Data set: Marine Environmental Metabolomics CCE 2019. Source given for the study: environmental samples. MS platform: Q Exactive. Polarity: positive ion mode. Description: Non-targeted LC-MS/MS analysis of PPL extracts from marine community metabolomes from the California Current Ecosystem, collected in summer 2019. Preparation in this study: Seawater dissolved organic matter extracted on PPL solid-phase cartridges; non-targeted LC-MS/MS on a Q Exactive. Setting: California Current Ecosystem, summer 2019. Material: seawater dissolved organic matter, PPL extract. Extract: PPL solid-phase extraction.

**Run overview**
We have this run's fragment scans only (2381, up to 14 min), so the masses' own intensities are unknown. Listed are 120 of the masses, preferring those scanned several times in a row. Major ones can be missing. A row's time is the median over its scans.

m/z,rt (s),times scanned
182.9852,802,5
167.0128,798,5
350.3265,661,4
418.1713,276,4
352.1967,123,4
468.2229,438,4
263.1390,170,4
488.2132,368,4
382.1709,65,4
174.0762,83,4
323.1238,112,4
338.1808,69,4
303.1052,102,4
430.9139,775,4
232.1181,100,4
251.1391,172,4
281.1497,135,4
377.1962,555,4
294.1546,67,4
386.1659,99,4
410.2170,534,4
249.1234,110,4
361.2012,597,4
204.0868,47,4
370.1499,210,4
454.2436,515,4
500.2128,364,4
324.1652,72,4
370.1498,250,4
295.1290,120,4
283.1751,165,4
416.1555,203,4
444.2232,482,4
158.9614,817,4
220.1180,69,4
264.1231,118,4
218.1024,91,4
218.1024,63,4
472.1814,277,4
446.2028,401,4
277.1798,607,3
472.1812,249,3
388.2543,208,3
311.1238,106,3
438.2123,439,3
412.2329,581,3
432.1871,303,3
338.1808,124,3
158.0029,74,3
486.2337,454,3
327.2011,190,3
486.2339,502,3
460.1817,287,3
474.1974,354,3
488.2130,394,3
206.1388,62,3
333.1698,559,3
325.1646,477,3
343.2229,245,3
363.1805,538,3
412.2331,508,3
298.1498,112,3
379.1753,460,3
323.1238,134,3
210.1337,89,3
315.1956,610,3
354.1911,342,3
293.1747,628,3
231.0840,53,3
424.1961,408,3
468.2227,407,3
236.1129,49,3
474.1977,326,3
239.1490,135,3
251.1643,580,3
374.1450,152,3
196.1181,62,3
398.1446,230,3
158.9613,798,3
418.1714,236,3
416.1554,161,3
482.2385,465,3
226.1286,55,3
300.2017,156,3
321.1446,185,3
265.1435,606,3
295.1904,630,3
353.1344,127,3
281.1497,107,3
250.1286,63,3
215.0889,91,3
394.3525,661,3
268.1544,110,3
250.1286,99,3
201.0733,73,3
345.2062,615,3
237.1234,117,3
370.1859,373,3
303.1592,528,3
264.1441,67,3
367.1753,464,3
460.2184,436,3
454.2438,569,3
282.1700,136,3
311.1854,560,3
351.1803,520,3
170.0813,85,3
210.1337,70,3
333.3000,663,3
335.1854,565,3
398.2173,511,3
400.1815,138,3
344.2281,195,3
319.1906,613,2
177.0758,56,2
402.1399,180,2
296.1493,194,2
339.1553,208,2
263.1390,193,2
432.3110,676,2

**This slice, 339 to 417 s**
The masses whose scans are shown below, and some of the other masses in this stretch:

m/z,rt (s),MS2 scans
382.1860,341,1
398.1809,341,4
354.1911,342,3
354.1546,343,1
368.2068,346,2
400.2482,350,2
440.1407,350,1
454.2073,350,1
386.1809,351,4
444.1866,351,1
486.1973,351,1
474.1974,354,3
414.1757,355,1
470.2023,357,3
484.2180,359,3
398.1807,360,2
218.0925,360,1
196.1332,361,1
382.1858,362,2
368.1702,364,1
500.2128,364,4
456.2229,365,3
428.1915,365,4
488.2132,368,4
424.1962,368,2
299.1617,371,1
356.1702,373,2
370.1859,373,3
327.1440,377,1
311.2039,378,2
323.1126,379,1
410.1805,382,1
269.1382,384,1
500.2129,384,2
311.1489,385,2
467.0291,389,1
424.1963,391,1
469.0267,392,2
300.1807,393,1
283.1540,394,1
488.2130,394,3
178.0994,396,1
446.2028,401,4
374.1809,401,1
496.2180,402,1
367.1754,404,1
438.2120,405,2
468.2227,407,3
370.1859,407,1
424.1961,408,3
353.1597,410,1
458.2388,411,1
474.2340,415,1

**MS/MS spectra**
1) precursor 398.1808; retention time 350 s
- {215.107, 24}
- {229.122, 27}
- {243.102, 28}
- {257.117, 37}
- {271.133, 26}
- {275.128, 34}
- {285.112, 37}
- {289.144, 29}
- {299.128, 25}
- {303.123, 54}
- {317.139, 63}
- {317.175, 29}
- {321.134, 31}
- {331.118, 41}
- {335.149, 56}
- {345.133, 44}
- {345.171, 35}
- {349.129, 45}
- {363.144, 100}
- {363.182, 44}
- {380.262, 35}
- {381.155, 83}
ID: Likely formula C19H24O8 ([M+NH4]+, ion C19H28NO8+).
Assigned peaks: 215.107 C14H15O2+; 229.122 C15H17O2+; 257.117 C16H17O3+; 271.133 C17H19O3+; 275.128 C16H19O4+; 285.112 C17H17O4+; 289.144 C17H21O4+; 299.128 C18H19O4+; 303.123 C17H19O5+; 317.139 C18H21O5+; 321.134 C17H21O6+; 331.118 C18H19O6+; 335.149 C18H23O6+; 349.129 C18H21O7+; 381.155 C19H25O8+

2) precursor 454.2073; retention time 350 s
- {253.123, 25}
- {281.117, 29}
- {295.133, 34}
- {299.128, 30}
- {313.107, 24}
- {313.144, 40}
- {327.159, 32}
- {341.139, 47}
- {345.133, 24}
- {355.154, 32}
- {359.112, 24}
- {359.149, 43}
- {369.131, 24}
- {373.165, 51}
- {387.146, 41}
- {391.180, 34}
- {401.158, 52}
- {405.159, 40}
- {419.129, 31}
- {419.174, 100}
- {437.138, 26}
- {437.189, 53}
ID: Ion formula C22H32NO9+; adduct and structure open. This scan alone may not settle the call.

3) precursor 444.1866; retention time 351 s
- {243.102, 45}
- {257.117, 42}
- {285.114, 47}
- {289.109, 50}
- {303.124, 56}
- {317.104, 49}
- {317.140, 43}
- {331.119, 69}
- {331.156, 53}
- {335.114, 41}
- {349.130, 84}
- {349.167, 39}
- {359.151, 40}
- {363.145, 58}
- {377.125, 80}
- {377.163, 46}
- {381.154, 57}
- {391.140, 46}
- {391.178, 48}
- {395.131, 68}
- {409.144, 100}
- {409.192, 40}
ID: Likely formula C20H26O10 ([M+NH4]+, ion C20H30NO10+).
Assigned peaks: 243.102 C15H15O3+; 285.114 C17H17O4+; 303.124 C17H19O5+; 317.104 C17H17O6+; 317.140 C18H21O5+; 331.119 C18H19O6+; 335.114 C17H19O7+; 349.130 C18H21O7+; 363.145 C19H23O7+; 377.125 C19H21O8+; 381.154 C19H25O8+; 391.140 C20H23O8+

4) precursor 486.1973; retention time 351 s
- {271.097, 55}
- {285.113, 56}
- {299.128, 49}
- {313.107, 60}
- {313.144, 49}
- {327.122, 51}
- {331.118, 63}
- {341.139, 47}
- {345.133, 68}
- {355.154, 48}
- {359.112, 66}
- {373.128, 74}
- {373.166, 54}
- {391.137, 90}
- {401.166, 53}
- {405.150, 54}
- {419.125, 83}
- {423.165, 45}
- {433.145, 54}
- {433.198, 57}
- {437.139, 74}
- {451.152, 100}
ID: Likely formula C22H28O11 ([M+NH4]+, ion C22H32NO11+).

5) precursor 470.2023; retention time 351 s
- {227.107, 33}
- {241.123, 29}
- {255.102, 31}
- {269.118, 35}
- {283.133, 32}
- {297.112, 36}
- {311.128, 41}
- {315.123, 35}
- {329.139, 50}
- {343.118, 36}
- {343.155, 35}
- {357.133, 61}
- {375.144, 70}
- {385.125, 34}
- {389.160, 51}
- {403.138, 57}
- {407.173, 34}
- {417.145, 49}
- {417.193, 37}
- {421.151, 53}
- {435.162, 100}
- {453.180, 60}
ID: Likely formula C22H28O10 ([M+NH4]+, ion C22H32NO10+).
Assigned peaks: 227.107 C15H15O2+; 241.123 C16H17O2+; 255.102 C16H15O3+; 311.128 C19H19O4+; 329.139 C19H21O5+; 343.118 C19H19O6+; 343.155 C20H23O5+; 357.133 C20H21O6+; 375.144 C20H23O7+; 389.160 C21H25O7+; 421.151 C21H25O9+

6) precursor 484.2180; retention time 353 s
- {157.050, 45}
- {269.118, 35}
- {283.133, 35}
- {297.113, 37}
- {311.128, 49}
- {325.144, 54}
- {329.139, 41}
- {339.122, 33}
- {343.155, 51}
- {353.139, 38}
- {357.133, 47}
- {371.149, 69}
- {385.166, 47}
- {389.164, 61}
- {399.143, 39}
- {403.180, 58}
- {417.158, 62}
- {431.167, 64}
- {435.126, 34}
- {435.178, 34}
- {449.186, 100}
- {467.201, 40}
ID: Ion formula C23H34NO10+; adduct and structure open.

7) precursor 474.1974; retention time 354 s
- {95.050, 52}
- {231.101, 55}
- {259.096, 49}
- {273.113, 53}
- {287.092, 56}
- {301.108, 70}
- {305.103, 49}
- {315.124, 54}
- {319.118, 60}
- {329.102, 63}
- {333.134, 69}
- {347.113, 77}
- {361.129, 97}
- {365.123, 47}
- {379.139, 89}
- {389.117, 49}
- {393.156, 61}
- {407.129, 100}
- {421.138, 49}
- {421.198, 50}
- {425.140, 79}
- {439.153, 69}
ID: Best ion formula, uncertain: C21H32NO11+.
Assigned peaks: 95.050 C6H7O+; 231.101 C14H15O3+; 259.096 C15H15O4+; 315.124 C18H19O5+; 329.102 C18H17O6+; 333.134 C18H21O6+; 347.113 C18H19O7+; 361.129 C19H21O7+; 393.156 C20H25O8+

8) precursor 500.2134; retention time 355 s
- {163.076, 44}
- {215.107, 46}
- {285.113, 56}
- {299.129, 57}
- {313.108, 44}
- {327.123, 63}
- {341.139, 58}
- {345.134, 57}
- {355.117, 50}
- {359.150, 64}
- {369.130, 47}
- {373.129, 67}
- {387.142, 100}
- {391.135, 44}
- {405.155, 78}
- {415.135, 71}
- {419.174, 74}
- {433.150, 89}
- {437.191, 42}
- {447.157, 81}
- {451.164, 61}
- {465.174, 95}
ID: Best ion formula, uncertain: C23H34NO11+.
Assigned peaks: 163.076 C10H11O2+; 215.107 C14H15O2+; 341.139 C20H21O5+; 359.150 C20H23O6+; 373.129 C20H21O7+; 405.155 C21H25O8+; 433.150 C22H25O9+; 437.191 C18H31NO11+•

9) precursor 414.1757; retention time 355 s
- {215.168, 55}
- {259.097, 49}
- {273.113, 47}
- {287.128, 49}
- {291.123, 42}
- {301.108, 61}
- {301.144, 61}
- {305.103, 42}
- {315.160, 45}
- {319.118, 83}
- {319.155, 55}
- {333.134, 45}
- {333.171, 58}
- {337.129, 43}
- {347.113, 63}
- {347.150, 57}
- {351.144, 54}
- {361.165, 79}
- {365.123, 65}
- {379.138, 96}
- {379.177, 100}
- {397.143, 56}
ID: Ion formula C19H28NO9+; adduct and structure open.
Assigned peaks: 215.168 C15H21N+•; 273.113 C16H17O4+; 287.128 C17H19O4+; 291.123 C16H19O5+; 301.108 C17H17O5+; 301.144 C18H21O4+; 305.103 C16H17O6+; 319.118 C17H19O6+; 319.155 C18H23O5+; 333.134 C18H21O6+; 337.129 C17H21O7+; 347.113 C18H19O7+; 351.144 C18H23O7+; 365.123 C18H21O8+

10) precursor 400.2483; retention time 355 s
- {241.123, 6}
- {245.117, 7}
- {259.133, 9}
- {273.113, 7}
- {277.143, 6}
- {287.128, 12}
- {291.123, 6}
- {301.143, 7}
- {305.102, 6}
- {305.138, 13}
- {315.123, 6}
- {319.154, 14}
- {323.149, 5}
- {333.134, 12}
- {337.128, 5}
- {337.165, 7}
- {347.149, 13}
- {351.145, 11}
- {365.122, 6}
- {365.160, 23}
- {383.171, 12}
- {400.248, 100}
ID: Best ion formula, uncertain: C24H34NO4+.

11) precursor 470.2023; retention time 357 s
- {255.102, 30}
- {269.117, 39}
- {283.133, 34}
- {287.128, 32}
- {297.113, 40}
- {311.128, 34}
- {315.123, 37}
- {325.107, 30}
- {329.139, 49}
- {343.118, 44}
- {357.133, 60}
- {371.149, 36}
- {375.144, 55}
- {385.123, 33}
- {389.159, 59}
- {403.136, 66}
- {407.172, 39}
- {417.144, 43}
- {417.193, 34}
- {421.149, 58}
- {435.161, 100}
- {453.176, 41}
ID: Likely formula C22H28O10 ([M+NH4]+, ion C22H32NO10+).
Assigned peaks: 255.102 C16H15O3+; 287.128 C17H19O4+; 311.128 C19H19O4+; 329.139 C19H21O5+; 343.118 C19H19O6+; 375.144 C20H23O7+; 407.172 C21H27O8+; 453.176 C22H29O10+

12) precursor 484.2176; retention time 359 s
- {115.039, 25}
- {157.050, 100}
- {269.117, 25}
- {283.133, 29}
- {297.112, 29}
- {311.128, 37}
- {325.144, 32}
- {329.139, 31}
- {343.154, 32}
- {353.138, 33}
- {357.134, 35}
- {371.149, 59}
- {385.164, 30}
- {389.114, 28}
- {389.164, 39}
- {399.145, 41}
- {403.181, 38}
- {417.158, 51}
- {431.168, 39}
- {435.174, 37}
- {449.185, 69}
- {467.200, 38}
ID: Likely formula C23H30O10 ([M+NH4]+, ion C23H34NO10+).

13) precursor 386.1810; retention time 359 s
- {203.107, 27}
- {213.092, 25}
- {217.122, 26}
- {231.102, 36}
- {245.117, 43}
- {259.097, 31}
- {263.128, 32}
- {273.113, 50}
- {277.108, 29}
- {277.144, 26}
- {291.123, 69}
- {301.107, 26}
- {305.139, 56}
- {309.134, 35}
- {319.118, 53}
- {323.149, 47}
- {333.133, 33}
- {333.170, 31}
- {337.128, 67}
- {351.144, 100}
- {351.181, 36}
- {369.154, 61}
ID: Likely formula C18H24O8 ([M+NH4]+, ion C18H28NO8+).
Assigned peaks: 203.107 C13H15O2+; 245.117 C15H17O3+; 259.097 C15H15O4+; 263.128 C15H19O4+; 273.113 C16H17O4+; 277.108 C15H17O5+; 277.144 C16H21O4+; 291.123 C16H19O5+; 301.107 C17H17O5+; 305.139 C17H21O5+; 309.134 C16H21O6+; 319.118 C17H19O6+; 323.149 C17H23O6+; 337.128 C17H21O7+

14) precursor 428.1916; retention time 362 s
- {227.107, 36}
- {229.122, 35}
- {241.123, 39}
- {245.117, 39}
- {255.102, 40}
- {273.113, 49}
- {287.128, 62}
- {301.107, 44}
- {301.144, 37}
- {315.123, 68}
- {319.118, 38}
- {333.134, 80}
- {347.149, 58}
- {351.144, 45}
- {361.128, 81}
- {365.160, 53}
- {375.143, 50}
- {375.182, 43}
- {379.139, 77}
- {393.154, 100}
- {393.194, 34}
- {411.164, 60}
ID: Likely formula C20H26O9 ([M+NH4]+, ion C20H30NO9+).
Assigned peaks: 227.107 C15H15O2+; 229.122 C15H17O2+; 245.117 C15H17O3+; 287.128 C17H19O4+; 301.107 C17H17O5+; 301.144 C18H21O4+; 315.123 C18H19O5+; 319.118 C17H19O6+; 333.134 C18H21O6+; 347.149 C19H23O6+; 351.144 C18H23O7+; 361.128 C19H21O7+; 365.160 C19H25O7+; 379.139 C19H23O8+

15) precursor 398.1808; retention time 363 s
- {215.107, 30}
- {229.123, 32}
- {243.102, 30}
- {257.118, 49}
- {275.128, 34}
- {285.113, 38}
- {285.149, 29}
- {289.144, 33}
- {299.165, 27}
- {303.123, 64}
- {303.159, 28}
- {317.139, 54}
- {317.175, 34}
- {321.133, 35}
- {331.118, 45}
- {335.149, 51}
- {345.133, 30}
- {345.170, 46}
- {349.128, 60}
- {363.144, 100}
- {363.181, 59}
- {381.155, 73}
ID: Likely formula C19H24O8 ([M+NH4]+, ion C19H28NO8+).
Assigned peaks: 215.107 C14H15O2+; 229.123 C15H17O2+; 257.118 C16H17O3+; 275.128 C16H19O4+; 285.113 C17H17O4+; 285.149 C18H21O3+; 289.144 C17H21O4+; 303.123 C17H19O5+; 303.159 C18H23O4+; 317.139 C18H21O5+; 331.118 C18H19O6+; 335.149 C18H23O6+; 349.128 C18H21O7+; 381.155 C19H25O8+

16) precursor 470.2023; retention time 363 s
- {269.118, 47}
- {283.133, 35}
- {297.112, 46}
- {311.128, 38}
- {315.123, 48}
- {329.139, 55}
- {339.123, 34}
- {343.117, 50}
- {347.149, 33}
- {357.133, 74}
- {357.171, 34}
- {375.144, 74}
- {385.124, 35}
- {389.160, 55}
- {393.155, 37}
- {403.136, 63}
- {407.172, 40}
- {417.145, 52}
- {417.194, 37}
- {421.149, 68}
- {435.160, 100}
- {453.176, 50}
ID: Likely formula C22H28O10 ([M+NH4]+, ion C22H32NO10+).
Assigned peaks: 329.139 C19H21O5+; 339.123 C20H19O5+; 347.149 C19H23O6+; 357.133 C20H21O6+; 357.171 C21H25O5+; 375.144 C20H23O7+; 389.160 C21H25O7+; 393.155 C20H25O8+; 407.172 C21H27O8+; 453.176 C22H29O10+

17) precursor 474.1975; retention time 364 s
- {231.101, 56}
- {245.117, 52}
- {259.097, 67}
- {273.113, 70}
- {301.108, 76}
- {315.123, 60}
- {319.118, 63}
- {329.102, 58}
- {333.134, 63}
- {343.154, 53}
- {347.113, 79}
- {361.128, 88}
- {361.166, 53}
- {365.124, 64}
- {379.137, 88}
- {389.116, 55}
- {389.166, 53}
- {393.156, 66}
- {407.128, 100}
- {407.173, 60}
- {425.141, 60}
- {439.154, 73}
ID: Best ion formula, uncertain: C21H32NO11+.
Assigned peaks: 231.101 C14H15O3+; 259.097 C15H15O4+; 315.123 C18H19O5+; 329.102 C18H17O6+; 333.134 C18H21O6+; 347.113 C18H19O7+; 361.128 C19H21O7+; 361.166 C20H25O6+; 365.124 C18H21O8+; 393.156 C20H25O8+

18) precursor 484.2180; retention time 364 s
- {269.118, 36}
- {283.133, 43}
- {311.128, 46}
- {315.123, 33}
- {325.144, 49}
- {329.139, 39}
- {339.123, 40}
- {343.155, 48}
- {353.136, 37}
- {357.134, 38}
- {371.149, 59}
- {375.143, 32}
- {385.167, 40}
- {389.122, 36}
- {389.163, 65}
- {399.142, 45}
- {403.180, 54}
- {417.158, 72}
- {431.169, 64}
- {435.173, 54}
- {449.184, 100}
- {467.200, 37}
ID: Likely formula C23H30O10 ([M+NH4]+, ion C23H34NO10+).

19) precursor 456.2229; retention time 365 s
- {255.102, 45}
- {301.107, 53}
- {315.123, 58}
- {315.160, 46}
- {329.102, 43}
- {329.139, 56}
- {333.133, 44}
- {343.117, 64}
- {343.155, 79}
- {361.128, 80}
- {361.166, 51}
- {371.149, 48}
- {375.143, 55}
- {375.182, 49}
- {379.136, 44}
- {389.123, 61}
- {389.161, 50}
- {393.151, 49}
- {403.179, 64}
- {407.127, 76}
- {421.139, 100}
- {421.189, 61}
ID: Likely formula C22H30O9 ([M+NH4]+, ion C22H34NO9+).

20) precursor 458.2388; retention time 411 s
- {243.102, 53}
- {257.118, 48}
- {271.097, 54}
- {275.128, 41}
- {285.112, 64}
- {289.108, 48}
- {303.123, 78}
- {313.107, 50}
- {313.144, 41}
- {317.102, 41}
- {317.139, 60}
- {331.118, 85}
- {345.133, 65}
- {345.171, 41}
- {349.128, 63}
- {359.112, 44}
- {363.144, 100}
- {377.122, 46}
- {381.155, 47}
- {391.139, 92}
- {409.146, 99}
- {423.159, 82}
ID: Ion formula C22H36NO9+; adduct and structure open. Some main peaks are unassigned, so the spectrum may be mixed.

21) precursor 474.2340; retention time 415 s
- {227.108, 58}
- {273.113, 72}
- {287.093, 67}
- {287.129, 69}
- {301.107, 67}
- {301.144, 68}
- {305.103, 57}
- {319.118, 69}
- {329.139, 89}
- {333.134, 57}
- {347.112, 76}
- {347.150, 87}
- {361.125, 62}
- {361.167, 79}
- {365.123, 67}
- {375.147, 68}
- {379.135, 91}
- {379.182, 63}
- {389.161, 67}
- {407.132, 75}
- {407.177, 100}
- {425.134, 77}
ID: Best ion formula, uncertain: C22H36NO10+.

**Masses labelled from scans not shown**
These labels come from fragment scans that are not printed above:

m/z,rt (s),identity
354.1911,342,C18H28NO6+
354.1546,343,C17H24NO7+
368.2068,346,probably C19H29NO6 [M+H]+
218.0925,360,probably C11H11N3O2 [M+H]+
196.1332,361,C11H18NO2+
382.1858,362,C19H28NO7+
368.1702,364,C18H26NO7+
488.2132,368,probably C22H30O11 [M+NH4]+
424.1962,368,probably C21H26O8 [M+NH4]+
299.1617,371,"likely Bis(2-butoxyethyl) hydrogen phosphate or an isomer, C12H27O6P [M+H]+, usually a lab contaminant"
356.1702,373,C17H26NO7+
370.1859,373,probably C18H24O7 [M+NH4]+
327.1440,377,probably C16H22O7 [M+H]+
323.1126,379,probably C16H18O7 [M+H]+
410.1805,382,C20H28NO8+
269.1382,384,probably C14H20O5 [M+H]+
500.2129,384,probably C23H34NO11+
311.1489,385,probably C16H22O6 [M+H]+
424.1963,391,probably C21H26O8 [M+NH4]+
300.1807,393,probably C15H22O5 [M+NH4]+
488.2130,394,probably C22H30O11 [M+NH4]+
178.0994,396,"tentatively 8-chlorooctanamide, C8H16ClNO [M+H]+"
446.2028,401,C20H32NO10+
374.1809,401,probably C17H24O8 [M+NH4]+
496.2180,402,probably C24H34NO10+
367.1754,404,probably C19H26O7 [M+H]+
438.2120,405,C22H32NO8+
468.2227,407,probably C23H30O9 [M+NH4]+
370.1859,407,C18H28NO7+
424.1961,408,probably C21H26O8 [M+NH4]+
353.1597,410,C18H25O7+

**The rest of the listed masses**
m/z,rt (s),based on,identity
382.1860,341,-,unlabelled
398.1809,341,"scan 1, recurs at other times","probably C19H24O8 [M+NH4]+ (perhaps background, or a peak's tail)"
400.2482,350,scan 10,tentatively C24H34NO4+
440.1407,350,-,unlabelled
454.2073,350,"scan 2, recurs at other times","probably C22H32NO9+ (perhaps background, or a peak's tail)"
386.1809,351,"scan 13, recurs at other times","probably C18H24O8 [M+NH4]+ (perhaps background, or a peak's tail)"
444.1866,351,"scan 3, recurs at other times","probably C20H26O10 [M+NH4]+ (perhaps background, or a peak's tail)"
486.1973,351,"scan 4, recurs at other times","probably C22H28O11 [M+NH4]+ (perhaps background, or a peak's tail)"
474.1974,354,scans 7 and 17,tentatively C21H32NO11+
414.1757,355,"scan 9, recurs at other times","C19H28NO9+ (perhaps background, or a peak's tail)"
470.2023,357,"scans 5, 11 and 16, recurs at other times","probably C22H28O10 [M+NH4]+ (perhaps background, or a peak's tail)"
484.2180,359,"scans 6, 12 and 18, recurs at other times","probably C23H30O10 [M+NH4]+ (perhaps background, or a peak's tail)"
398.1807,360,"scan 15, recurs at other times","probably C19H24O8 [M+NH4]+ (perhaps background, or a peak's tail)"
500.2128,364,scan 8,tentatively C23H34NO11+
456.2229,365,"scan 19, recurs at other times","probably C22H30O9 [M+NH4]+ (perhaps background, or a peak's tail)"
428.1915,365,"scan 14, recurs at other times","probably C20H26O9 [M+NH4]+ (perhaps background, or a peak's tail)"
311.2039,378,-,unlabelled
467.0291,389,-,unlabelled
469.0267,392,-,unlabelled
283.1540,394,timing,probably [M+H]+ of the molecule that gives 300.1807 (C15H22O5)
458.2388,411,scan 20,probably C22H36NO9+ (the spectrum may be mixed)
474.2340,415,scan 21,tentatively C22H36NO10+

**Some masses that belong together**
- At 393 s, 2 masses probably come from one molecule, C15H22O5: 300.1807 [M+NH4]+ and 283.1540 [M+H]+.